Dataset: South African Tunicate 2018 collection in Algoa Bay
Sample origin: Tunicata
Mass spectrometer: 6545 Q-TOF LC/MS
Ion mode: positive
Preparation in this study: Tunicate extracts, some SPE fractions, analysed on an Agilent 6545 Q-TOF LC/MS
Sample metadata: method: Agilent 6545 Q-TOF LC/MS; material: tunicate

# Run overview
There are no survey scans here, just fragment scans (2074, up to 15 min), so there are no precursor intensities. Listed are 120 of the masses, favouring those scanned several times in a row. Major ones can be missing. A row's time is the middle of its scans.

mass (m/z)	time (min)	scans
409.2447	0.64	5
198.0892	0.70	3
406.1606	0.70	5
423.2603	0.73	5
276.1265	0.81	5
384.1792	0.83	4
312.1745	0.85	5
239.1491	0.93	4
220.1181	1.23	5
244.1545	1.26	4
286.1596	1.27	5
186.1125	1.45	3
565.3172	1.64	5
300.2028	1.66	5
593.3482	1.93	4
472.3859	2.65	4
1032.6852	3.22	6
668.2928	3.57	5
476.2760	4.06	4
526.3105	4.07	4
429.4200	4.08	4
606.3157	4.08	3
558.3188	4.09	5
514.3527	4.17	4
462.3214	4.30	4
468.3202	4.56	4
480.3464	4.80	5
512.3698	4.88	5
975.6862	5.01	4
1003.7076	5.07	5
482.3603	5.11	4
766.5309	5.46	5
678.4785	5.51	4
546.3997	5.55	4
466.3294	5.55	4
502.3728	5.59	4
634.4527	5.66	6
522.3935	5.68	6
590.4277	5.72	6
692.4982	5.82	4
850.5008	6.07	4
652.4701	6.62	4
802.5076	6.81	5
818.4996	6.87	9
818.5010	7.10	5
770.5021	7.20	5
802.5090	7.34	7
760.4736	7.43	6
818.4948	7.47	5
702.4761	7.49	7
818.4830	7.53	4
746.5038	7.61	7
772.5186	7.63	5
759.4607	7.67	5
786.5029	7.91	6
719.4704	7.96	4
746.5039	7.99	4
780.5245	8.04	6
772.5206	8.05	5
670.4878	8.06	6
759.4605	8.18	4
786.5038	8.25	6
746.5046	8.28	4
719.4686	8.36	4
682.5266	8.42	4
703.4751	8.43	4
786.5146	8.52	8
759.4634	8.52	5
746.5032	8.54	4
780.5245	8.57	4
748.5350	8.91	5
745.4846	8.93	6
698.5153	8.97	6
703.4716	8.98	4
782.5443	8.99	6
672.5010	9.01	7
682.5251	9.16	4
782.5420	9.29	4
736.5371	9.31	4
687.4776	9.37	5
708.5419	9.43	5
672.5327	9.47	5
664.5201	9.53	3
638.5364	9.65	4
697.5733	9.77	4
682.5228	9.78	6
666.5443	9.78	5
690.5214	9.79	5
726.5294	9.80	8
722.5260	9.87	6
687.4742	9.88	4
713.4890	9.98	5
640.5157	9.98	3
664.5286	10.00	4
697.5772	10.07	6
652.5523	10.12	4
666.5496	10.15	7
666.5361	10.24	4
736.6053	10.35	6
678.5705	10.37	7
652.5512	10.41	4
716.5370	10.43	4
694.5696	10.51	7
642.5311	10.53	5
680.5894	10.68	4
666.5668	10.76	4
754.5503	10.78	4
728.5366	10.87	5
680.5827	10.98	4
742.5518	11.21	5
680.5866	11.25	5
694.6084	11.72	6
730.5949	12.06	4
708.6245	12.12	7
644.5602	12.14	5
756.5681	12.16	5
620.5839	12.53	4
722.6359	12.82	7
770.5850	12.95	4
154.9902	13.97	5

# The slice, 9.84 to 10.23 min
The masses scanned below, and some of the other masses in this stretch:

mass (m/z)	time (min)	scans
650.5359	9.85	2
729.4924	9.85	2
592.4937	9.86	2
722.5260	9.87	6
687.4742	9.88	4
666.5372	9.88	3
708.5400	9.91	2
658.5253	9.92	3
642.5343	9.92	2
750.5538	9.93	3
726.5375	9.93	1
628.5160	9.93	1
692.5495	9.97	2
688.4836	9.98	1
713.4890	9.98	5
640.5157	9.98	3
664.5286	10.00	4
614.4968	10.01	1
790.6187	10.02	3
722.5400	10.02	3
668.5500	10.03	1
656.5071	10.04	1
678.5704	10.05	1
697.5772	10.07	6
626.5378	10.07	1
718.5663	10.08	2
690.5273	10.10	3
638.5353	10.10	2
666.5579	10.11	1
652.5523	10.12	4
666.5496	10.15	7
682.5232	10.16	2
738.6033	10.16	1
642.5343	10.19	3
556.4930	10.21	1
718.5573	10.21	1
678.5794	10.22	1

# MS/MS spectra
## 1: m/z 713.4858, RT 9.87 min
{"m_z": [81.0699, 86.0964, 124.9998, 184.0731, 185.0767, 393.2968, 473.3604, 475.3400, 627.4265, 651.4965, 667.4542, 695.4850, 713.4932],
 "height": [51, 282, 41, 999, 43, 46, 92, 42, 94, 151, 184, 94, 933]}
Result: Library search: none. No formula scored well. By mass alone: 86.0964 C5H12N+, 81.0699 C6H9+.

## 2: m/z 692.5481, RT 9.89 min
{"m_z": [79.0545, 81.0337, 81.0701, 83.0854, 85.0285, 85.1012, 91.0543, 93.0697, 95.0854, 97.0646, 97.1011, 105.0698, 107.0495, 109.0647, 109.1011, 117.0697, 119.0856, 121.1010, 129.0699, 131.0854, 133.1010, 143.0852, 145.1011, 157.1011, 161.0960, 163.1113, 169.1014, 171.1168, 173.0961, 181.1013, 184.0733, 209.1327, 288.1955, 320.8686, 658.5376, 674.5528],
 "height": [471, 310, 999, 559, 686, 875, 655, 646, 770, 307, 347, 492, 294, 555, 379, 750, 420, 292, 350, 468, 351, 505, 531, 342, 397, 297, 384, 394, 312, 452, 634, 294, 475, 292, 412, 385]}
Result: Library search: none. Formula candidates: C41H74NO7+ 0.35. By mass alone: 171.1168 C13H15+, 169.1014 C13H13+, 157.1011 C12H13+, 145.1011 C11H13+, 143.0852 C11H11+, 133.1010 C10H13+, 131.0854 C10H11+, 129.0699 C10H9+, 121.1010 C9H13+, 119.0856 C9H11+, 117.0697 C9H9+, 109.1011 C8H13+, 107.0495 C7H7O+, 105.0698 C8H9+, 97.1011 C7H13+, 95.0854 C7H11+, 93.0697 C7H9+, 91.0543 C7H7+, 85.1012 C6H13+, 85.0285 C4H5O2+, 83.0854 C6H11+, 81.0701 C6H9+, 81.0337 C5H5O+, 79.0545 C6H7+. Commonly read as 91.0543 (benzyl or tropylium), though other structures fit.

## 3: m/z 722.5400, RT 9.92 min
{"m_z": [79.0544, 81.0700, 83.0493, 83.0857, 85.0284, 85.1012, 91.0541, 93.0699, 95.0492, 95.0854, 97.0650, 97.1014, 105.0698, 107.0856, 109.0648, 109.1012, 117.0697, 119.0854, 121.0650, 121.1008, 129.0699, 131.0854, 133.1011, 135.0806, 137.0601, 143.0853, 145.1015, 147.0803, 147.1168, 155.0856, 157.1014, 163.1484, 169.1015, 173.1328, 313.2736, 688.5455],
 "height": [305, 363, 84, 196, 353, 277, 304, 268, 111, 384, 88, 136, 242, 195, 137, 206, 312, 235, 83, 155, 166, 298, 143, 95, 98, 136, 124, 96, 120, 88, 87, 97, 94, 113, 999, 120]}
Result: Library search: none. Formula candidates: C38H76NO11+ 0.20. By mass alone: 173.1328 C13H17+, 169.1015 C13H13+, 163.1484 C12H19+, 157.1014 C12H13+, 155.0856 C12H11+, 147.1168 C11H15+, 145.1015 C11H13+, 143.0853 C11H11+, 135.0806 C9H11O+, 133.1011 C10H13+, 131.0854 C10H11+, 129.0699 C10H9+, 121.1008 C9H13+, 121.0650 C8H9O+, 119.0854 C9H11+, 117.0697 C9H9+, 109.1012 C8H13+, 107.0856 C8H11+, 105.0698 C8H9+, 97.1014 C7H13+, 97.0650 C6H9O+, 95.0854 C7H11+, 93.0699 C7H9+, 91.0541 C7H7+, 85.1012 C6H13+, 85.0284 C4H5O2+, 83.0857 C6H11+, 81.0700 C6H9+, 79.0544 C6H7+. Commonly read as 91.0541 (benzyl or tropylium), though other structures fit.

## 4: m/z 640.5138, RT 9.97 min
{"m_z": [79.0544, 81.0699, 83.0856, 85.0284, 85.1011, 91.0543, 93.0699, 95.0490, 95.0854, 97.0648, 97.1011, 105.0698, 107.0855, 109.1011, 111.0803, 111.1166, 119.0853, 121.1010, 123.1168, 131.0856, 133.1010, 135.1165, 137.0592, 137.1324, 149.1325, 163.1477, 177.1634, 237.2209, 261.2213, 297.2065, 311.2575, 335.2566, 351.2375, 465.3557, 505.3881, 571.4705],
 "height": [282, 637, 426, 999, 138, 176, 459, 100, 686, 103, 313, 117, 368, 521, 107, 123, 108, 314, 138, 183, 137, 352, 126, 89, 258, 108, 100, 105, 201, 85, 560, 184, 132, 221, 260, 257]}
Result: Ion C37H70NO7+, likely [M+NH4]+ of C37H66O7; structure open.
Annotated peaks:
465.3557: C28H49O5+ (C9H21NO2 lost)
351.2375: C17H35O7+
335.2566: C21H35O3+
311.2575: C19H35O3+
297.2065: C17H29O4+
261.2213: C18H29O+
237.2209: C16H29O+
177.1634: C13H21+
163.1477: C12H19+
149.1325: C11H17+
137.1324: C10H17+
137.0592: C8H9O2+
135.1165: C10H15+
133.1010: C10H13+
131.0856: C10H11+
123.1168: C9H15+
121.1010: C9H13+
119.0853: C9H11+
111.1166: C8H15+
111.0803: C7H11O+
109.1011: C8H13+
107.0855: C8H11+
105.0698: C8H9+
97.1011: C7H13+
97.0648: C6H9O+
95.0854: C7H11+
95.0490: C6H7O+
93.0699: C7H9+
91.0543: C7H7+
85.1011: C6H13+
85.0284: C4H5O2+
83.0856: C6H11+
81.0699: C6H9+
79.0544: C6H7+

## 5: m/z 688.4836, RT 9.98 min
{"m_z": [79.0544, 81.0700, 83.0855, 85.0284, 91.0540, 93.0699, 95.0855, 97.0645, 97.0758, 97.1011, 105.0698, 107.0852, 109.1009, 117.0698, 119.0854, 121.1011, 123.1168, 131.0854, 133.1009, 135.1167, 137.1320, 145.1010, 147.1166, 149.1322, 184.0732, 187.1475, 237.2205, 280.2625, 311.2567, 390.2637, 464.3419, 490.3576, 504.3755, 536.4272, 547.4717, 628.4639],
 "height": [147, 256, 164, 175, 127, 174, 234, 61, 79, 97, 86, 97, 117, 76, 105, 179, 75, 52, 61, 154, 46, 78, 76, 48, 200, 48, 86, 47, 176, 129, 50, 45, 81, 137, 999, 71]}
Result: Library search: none. No formula scored well. By mass alone: 147.1166 C11H15+, 145.1010 C11H13+, 135.1167 C10H15+, 133.1009 C10H13+, 131.0854 C10H11+, 123.1168 C9H15+, 121.1011 C9H13+, 119.0854 C9H11+, 117.0698 C9H9+, 109.1009 C8H13+, 107.0852 C8H11+, 105.0698 C8H9+, 97.1011 C7H13+, 97.0758 C5H9N2+, 95.0855 C7H11+, 93.0699 C7H9+, 91.0540 C7H7+, 85.0284 C4H5O2+, 83.0855 C6H11+, 81.0700 C6H9+, 79.0544 C6H7+.

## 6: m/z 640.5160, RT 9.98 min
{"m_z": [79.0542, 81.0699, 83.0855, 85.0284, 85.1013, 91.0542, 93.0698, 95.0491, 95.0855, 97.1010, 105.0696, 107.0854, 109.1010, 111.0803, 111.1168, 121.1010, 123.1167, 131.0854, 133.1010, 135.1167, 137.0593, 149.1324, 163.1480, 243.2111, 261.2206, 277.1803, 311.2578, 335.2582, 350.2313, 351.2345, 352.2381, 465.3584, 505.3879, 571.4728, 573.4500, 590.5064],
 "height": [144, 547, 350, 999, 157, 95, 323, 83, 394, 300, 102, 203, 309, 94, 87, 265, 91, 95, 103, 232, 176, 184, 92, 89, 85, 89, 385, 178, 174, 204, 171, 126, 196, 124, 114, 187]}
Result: Ion C37H70NO7+, likely [M+NH4]+ of C37H66O7; structure open.
Annotated peaks:
573.4500: C36H61O5+
465.3584: C28H49O5+ (C9H21NO2 lost)
352.2381: C24H32O2+•
350.2313: C20H32NO4+
335.2582: C21H35O3+
311.2578: C19H35O3+
277.1803: C17H25O3+
261.2206: C18H29O+
243.2111: C18H27+
163.1480: C12H19+
149.1324: C11H17+
137.0593: C8H9O2+
135.1167: C10H15+
133.1010: C10H13+
131.0854: C10H11+
123.1167: C9H15+
121.1010: C9H13+
111.1168: C8H15+
111.0803: C7H11O+
109.1010: C8H13+
107.0854: C8H11+
105.0696: C8H9+
97.1010: C7H13+
95.0855: C7H11+
95.0491: C6H7O+
93.0698: C7H9+
91.0542: C7H7+
85.1013: C6H13+
85.0284: C4H5O2+
83.0855: C6H11+
81.0699: C6H9+
79.0542: C6H7+

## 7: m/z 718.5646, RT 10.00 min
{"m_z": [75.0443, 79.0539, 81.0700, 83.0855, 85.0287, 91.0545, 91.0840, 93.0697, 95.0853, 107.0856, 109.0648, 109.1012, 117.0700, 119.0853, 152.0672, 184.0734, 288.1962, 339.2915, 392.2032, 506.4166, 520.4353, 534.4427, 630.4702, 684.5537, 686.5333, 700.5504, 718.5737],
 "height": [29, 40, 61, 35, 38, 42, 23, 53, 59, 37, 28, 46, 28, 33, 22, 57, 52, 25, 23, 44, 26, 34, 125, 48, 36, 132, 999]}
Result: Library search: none. Formula candidates: C43H76NO7+ 0.71. If right, neutral C43H75NO7, [M+H]+. If C43H76NO7+: assigned ions: 700.5504 C43H74NO6+, 686.5333 C42H72NO6+, 630.4702 C38H64NO6+, 520.4353 C32H58NO4+, 288.1962 C18H26NO2+, 119.0853 C9H11+, 117.0700 C9H9+, 109.1012 C8H13+, 109.0648 C7H9O+, 107.0856 C8H11+, 95.0853 C7H11+, 93.0697 C7H9+, 91.0545 C7H7+, 85.0287 C4H5O2+, 83.0855 C6H11+, 81.0700 C6H9+, 79.0539 C6H7+, 75.0443 C3H7O2+.

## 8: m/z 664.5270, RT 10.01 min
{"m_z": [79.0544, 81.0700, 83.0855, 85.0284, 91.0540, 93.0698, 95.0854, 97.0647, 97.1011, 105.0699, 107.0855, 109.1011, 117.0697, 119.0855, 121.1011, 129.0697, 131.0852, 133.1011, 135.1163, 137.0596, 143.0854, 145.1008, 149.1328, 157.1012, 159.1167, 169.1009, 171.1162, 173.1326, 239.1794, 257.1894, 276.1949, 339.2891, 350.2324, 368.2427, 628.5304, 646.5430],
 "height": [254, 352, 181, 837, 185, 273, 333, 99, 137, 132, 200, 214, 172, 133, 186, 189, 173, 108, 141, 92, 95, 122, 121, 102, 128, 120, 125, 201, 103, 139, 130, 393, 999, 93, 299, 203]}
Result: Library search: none. Formula candidates: C43H70NO4+ 0.17. By mass alone: 173.1326 C13H17+, 171.1162 C13H15+, 169.1009 C13H13+, 159.1167 C12H15+, 157.1012 C12H13+, 149.1328 C11H17+, 145.1008 C11H13+, 143.0854 C11H11+, 135.1163 C10H15+, 133.1011 C10H13+, 131.0852 C10H11+, 129.0697 C10H9+, 121.1011 C9H13+, 119.0855 C9H11+, 117.0697 C9H9+, 109.1011 C8H13+, 107.0855 C8H11+, 105.0699 C8H9+, 97.1011 C7H13+, 95.0854 C7H11+, 93.0698 C7H9+, 91.0540 C7H7+, 85.0284 C4H5O2+, 83.0855 C6H11+, 81.0700 C6H9+, 79.0544 C6H7+. Commonly read as 91.0540 (benzyl or tropylium), though other structures fit.

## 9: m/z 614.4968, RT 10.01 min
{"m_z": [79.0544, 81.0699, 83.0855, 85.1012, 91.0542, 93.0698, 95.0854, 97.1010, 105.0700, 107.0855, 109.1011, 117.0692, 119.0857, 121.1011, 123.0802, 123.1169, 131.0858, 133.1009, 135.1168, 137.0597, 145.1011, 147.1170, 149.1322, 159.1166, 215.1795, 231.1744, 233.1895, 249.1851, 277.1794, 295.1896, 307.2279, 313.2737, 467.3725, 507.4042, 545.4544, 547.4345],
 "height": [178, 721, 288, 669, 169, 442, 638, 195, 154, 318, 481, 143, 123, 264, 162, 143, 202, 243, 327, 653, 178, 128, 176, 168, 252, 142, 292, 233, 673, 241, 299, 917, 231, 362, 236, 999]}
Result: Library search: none. Formula candidates: C35H68NO7+ 0.42. By mass alone: 159.1166 C12H15+, 149.1322 C11H17+, 147.1170 C11H15+, 145.1011 C11H13+, 135.1168 C10H15+, 133.1009 C10H13+, 131.0858 C10H11+, 123.1169 C9H15+, 121.1011 C9H13+, 119.0857 C9H11+, 117.0692 C9H9+, 109.1011 C8H13+, 107.0855 C8H11+, 105.0700 C8H9+, 97.1010 C7H13+, 95.0854 C7H11+, 93.0698 C7H9+, 91.0542 C7H7+, 85.1012 C6H13+, 83.0855 C6H11+, 81.0699 C6H9+, 79.0544 C6H7+. Commonly read as 91.0542 (benzyl or tropylium), though other structures fit.

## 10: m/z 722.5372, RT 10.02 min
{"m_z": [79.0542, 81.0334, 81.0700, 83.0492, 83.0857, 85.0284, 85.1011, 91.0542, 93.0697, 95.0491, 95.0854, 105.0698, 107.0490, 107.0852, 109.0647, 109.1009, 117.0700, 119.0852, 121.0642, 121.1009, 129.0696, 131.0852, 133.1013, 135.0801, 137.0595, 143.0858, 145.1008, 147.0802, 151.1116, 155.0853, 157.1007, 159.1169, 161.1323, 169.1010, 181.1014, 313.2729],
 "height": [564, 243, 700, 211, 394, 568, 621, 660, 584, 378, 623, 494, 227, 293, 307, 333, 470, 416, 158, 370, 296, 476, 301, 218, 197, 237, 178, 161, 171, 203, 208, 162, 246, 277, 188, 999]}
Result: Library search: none. Formula candidates: C45H72NO6+ 0.11. By mass alone: 169.1010 C13H13+, 161.1323 C12H17+, 159.1169 C12H15+, 157.1007 C12H13+, 155.0853 C12H11+, 145.1008 C11H13+, 143.0858 C11H11+, 133.1013 C10H13+, 131.0852 C10H11+, 129.0696 C10H9+, 121.1009 C9H13+, 119.0852 C9H11+, 117.0700 C9H9+, 109.1009 C8H13+, 107.0852 C8H11+, 105.0698 C8H9+, 95.0854 C7H11+, 93.0697 C7H9+, 91.0542 C7H7+, 85.1011 C6H13+, 85.0284 C4H5O2+, 83.0857 C6H11+, 81.0700 C6H9+, 79.0542 C6H7+. Commonly read as 91.0542 (benzyl or tropylium), though other structures fit.

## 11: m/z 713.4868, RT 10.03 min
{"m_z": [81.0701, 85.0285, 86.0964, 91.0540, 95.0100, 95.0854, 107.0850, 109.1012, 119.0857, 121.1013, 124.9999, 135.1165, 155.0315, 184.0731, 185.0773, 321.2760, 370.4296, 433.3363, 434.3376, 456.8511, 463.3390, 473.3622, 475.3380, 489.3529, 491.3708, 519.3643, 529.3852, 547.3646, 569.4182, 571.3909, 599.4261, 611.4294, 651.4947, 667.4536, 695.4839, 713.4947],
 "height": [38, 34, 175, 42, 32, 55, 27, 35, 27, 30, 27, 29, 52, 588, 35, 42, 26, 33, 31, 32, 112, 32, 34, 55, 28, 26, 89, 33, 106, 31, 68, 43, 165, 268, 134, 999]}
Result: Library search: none. No formula scored well. By mass alone: 121.1013 C9H13+, 109.1012 C8H13+, 95.0854 C7H11+, 91.0540 C7H7+, 86.0964 C5H12N+, 85.0285 C4H5O2+, 81.0701 C6H9+.

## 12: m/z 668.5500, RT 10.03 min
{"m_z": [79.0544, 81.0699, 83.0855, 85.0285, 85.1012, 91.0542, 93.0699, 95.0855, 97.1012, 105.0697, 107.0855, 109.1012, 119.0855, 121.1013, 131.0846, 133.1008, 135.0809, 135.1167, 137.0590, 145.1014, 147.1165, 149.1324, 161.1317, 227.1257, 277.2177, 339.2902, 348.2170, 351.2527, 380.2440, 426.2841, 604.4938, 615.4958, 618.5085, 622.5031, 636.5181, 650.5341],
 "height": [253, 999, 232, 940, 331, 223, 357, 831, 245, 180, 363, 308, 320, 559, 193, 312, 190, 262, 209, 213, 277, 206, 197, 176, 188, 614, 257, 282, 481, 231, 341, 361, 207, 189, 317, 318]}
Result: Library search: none. No formula scored well. By mass alone: 161.1317 C12H17+, 149.1324 C11H17+, 147.1165 C11H15+, 145.1014 C11H13+, 135.1167 C10H15+, 135.0809 C9H11O+, 133.1008 C10H13+, 121.1013 C9H13+, 119.0855 C9H11+, 109.1012 C8H13+, 107.0855 C8H11+, 105.0697 C8H9+, 97.1012 C7H13+, 95.0855 C7H11+, 93.0699 C7H9+, 91.0542 C7H7+, 85.1012 C6H13+, 85.0285 C4H5O2+, 83.0855 C6H11+, 81.0699 C6H9+, 79.0544 C6H7+. Commonly read as 91.0542 (benzyl or tropylium), though other structures fit.

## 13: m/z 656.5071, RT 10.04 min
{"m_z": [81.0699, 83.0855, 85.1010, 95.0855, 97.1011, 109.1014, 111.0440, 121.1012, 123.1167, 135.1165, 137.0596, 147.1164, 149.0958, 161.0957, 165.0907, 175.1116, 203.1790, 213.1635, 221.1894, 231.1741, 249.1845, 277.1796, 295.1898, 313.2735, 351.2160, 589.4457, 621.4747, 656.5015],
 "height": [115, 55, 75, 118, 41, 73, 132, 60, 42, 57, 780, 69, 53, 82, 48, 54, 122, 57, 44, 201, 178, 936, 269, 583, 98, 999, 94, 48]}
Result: Ion C37H70NO8+, likely [M+NH4]+ of C37H66O8; structure open.
Annotated peaks:
656.5015: C37H70NO8+ precursor
621.4747: C37H65O7+ (H2O + NH3 lost)
589.4457: C36H61O6+
351.2160: C20H31O5+
313.2735: C19H37O3+
295.1898: C17H27O4+
277.1796: C17H25O3+
249.1845: C16H25O2+
231.1741: C16H23O+
221.1894: C15H25O+
213.1635: C16H21+
203.1790: C15H23+
175.1116: C12H15O+
165.0907: C10H13O2+
161.0957: C11H13O+
149.0958: C10H13O+
147.1164: C11H15+
137.0596: C8H9O2+
135.1165: C10H15+
123.1167: C9H15+
121.1012: C9H13+
111.0440: C6H7O2+
109.1014: C8H13+
97.1011: C7H13+
95.0855: C7H11+
85.1010: C6H13+
83.0855: C6H11+
81.0699: C6H9+

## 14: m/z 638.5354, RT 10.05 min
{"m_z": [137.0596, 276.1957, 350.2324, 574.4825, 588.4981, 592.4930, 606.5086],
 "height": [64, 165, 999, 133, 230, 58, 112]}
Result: Best ion formula, uncertain: C38H72NO6+.
Annotated peaks:
606.5086: C37H68NO5+ (CH4O lost)
592.4930: C36H66NO5+ (C2H6O lost)
588.4981: C37H66NO4+
574.4825: C36H64NO4+
350.2324: C20H32NO4+
276.1957: C17H26NO2+
137.0596: C8H9O2+

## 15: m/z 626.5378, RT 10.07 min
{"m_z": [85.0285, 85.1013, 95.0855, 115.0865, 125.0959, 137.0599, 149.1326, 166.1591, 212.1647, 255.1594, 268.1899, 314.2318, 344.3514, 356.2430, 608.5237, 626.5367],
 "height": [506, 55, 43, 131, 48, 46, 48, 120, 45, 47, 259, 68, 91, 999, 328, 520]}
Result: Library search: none. Formula candidates: C37H72NO6+ 0.85. If right, neutral C37H71NO6, [M+H]+. If C37H72NO6+: assigned ions: 608.5237 C37H70NO5+, 356.2430 C19H34NO5+, 344.3514 C21H46NO2+, 314.2318 C17H32NO4+, 268.1899 C15H26NO3+, 255.1594 C14H23O4+, 212.1647 C12H22NO2+, 166.1591 C11H20N+, 149.1326 C11H17+, 137.0599 C8H9O2+, 125.0959 C8H13O+, 95.0855 C7H11+, 85.1013 C6H13+, 85.0285 C4H5O2+.

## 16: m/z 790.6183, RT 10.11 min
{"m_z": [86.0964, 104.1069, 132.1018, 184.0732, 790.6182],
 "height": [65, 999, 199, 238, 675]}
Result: The ion is C47H84NO8+. Likely class: Glycerolipids.
Annotated peaks:
790.6182: C47H84NO8+ precursor
132.1018: C6H14NO2+
104.1069: C5H14NO+
86.0964: C5H12N+

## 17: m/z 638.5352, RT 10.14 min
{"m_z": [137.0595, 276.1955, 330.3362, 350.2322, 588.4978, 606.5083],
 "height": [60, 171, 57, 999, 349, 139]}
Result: Best ion formula, uncertain: C38H72NO6+.
Annotated peaks:
606.5083: C37H68NO5+ (CH4O lost)
588.4978: C37H66NO4+
350.2322: C20H32NO4+
330.3362: C20H44NO2+
276.1955: C17H26NO2+
137.0595: C8H9O2+

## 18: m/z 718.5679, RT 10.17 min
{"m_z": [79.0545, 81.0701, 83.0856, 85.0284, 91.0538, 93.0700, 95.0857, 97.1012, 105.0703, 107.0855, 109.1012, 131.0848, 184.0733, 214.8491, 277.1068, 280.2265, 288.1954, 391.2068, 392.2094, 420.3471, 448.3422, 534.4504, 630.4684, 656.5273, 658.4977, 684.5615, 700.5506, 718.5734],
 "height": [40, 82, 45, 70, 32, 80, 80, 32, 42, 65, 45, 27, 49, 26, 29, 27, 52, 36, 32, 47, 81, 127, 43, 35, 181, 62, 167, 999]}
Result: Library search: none. No formula scored well. By mass alone: 131.0848 C10H11+, 109.1012 C8H13+, 107.0855 C8H11+, 105.0703 C8H9+, 97.1012 C7H13+, 95.0857 C7H11+, 93.0700 C7H9+, 91.0538 C7H7+, 85.0284 C4H5O2+, 83.0856 C6H11+, 81.0701 C6H9+, 79.0545 C6H7+. Commonly read as 91.0538 (benzyl or tropylium), though other structures fit.

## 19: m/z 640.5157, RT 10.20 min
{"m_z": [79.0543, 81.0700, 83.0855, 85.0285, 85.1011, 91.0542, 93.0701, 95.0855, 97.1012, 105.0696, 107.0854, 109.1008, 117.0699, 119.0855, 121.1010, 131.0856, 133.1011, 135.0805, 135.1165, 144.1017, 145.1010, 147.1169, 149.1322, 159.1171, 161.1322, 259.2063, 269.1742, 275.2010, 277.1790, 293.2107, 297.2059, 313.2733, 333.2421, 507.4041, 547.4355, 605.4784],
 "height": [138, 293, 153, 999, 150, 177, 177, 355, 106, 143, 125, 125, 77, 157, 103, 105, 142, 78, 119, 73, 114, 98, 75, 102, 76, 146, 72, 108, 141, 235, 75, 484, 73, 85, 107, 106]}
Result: Best ion formula, uncertain: C37H70NO7+.
Annotated peaks:
605.4784: C37H65O6+ (H2O + NH3 lost)
547.4355: C34H59O5+
507.4041: C31H55O5+ (C6H15NO2 lost)
333.2421: C21H33O3+
313.2733: C19H37O3+
297.2059: C17H29O4+
293.2107: C18H29O3+
277.1790: C17H25O3+
275.2010: C18H27O2+
269.1742: C15H25O4+
259.2063: C18H27O+
161.1322: C12H17+
159.1171: C12H15+
149.1322: C11H17+
147.1169: C11H15+
145.1010: C11H13+
135.1165: C10H15+
135.0805: C9H11O+
133.1011: C10H13+
131.0856: C10H11+
121.1010: C9H13+
119.0855: C9H11+
117.0699: C9H9+
109.1008: C8H13+
107.0854: C8H11+
105.0696: C8H9+
97.1012: C7H13+
95.0855: C7H11+
93.0701: C7H9+
91.0542: C7H7+
85.1011: C6H13+
85.0285: C4H5O2+
83.0855: C6H11+
81.0700: C6H9+
79.0543: C6H7+

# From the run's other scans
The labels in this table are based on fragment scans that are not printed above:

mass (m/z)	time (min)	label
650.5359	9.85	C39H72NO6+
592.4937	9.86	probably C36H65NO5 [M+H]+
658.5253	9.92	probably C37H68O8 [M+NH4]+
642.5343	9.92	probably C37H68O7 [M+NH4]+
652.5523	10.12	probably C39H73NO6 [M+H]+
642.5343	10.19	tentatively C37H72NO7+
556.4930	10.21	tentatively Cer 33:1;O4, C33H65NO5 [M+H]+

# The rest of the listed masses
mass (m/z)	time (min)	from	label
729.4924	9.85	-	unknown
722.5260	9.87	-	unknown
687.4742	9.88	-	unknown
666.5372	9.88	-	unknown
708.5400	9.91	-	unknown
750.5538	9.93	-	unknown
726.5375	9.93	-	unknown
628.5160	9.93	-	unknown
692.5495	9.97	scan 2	unknown
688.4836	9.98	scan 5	unknown
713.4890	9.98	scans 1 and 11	unknown
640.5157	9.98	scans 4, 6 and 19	probably C37H66O7 [M+NH4]+
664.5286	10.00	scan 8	unknown
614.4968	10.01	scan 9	unknown
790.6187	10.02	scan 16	C47H84NO8+
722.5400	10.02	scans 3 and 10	unknown
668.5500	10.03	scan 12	unknown
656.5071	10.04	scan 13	probably C37H66O8 [M+NH4]+
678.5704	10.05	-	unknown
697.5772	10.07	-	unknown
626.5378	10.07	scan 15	unknown
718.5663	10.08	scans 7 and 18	unknown
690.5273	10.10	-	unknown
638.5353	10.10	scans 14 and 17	tentatively C38H72NO6+
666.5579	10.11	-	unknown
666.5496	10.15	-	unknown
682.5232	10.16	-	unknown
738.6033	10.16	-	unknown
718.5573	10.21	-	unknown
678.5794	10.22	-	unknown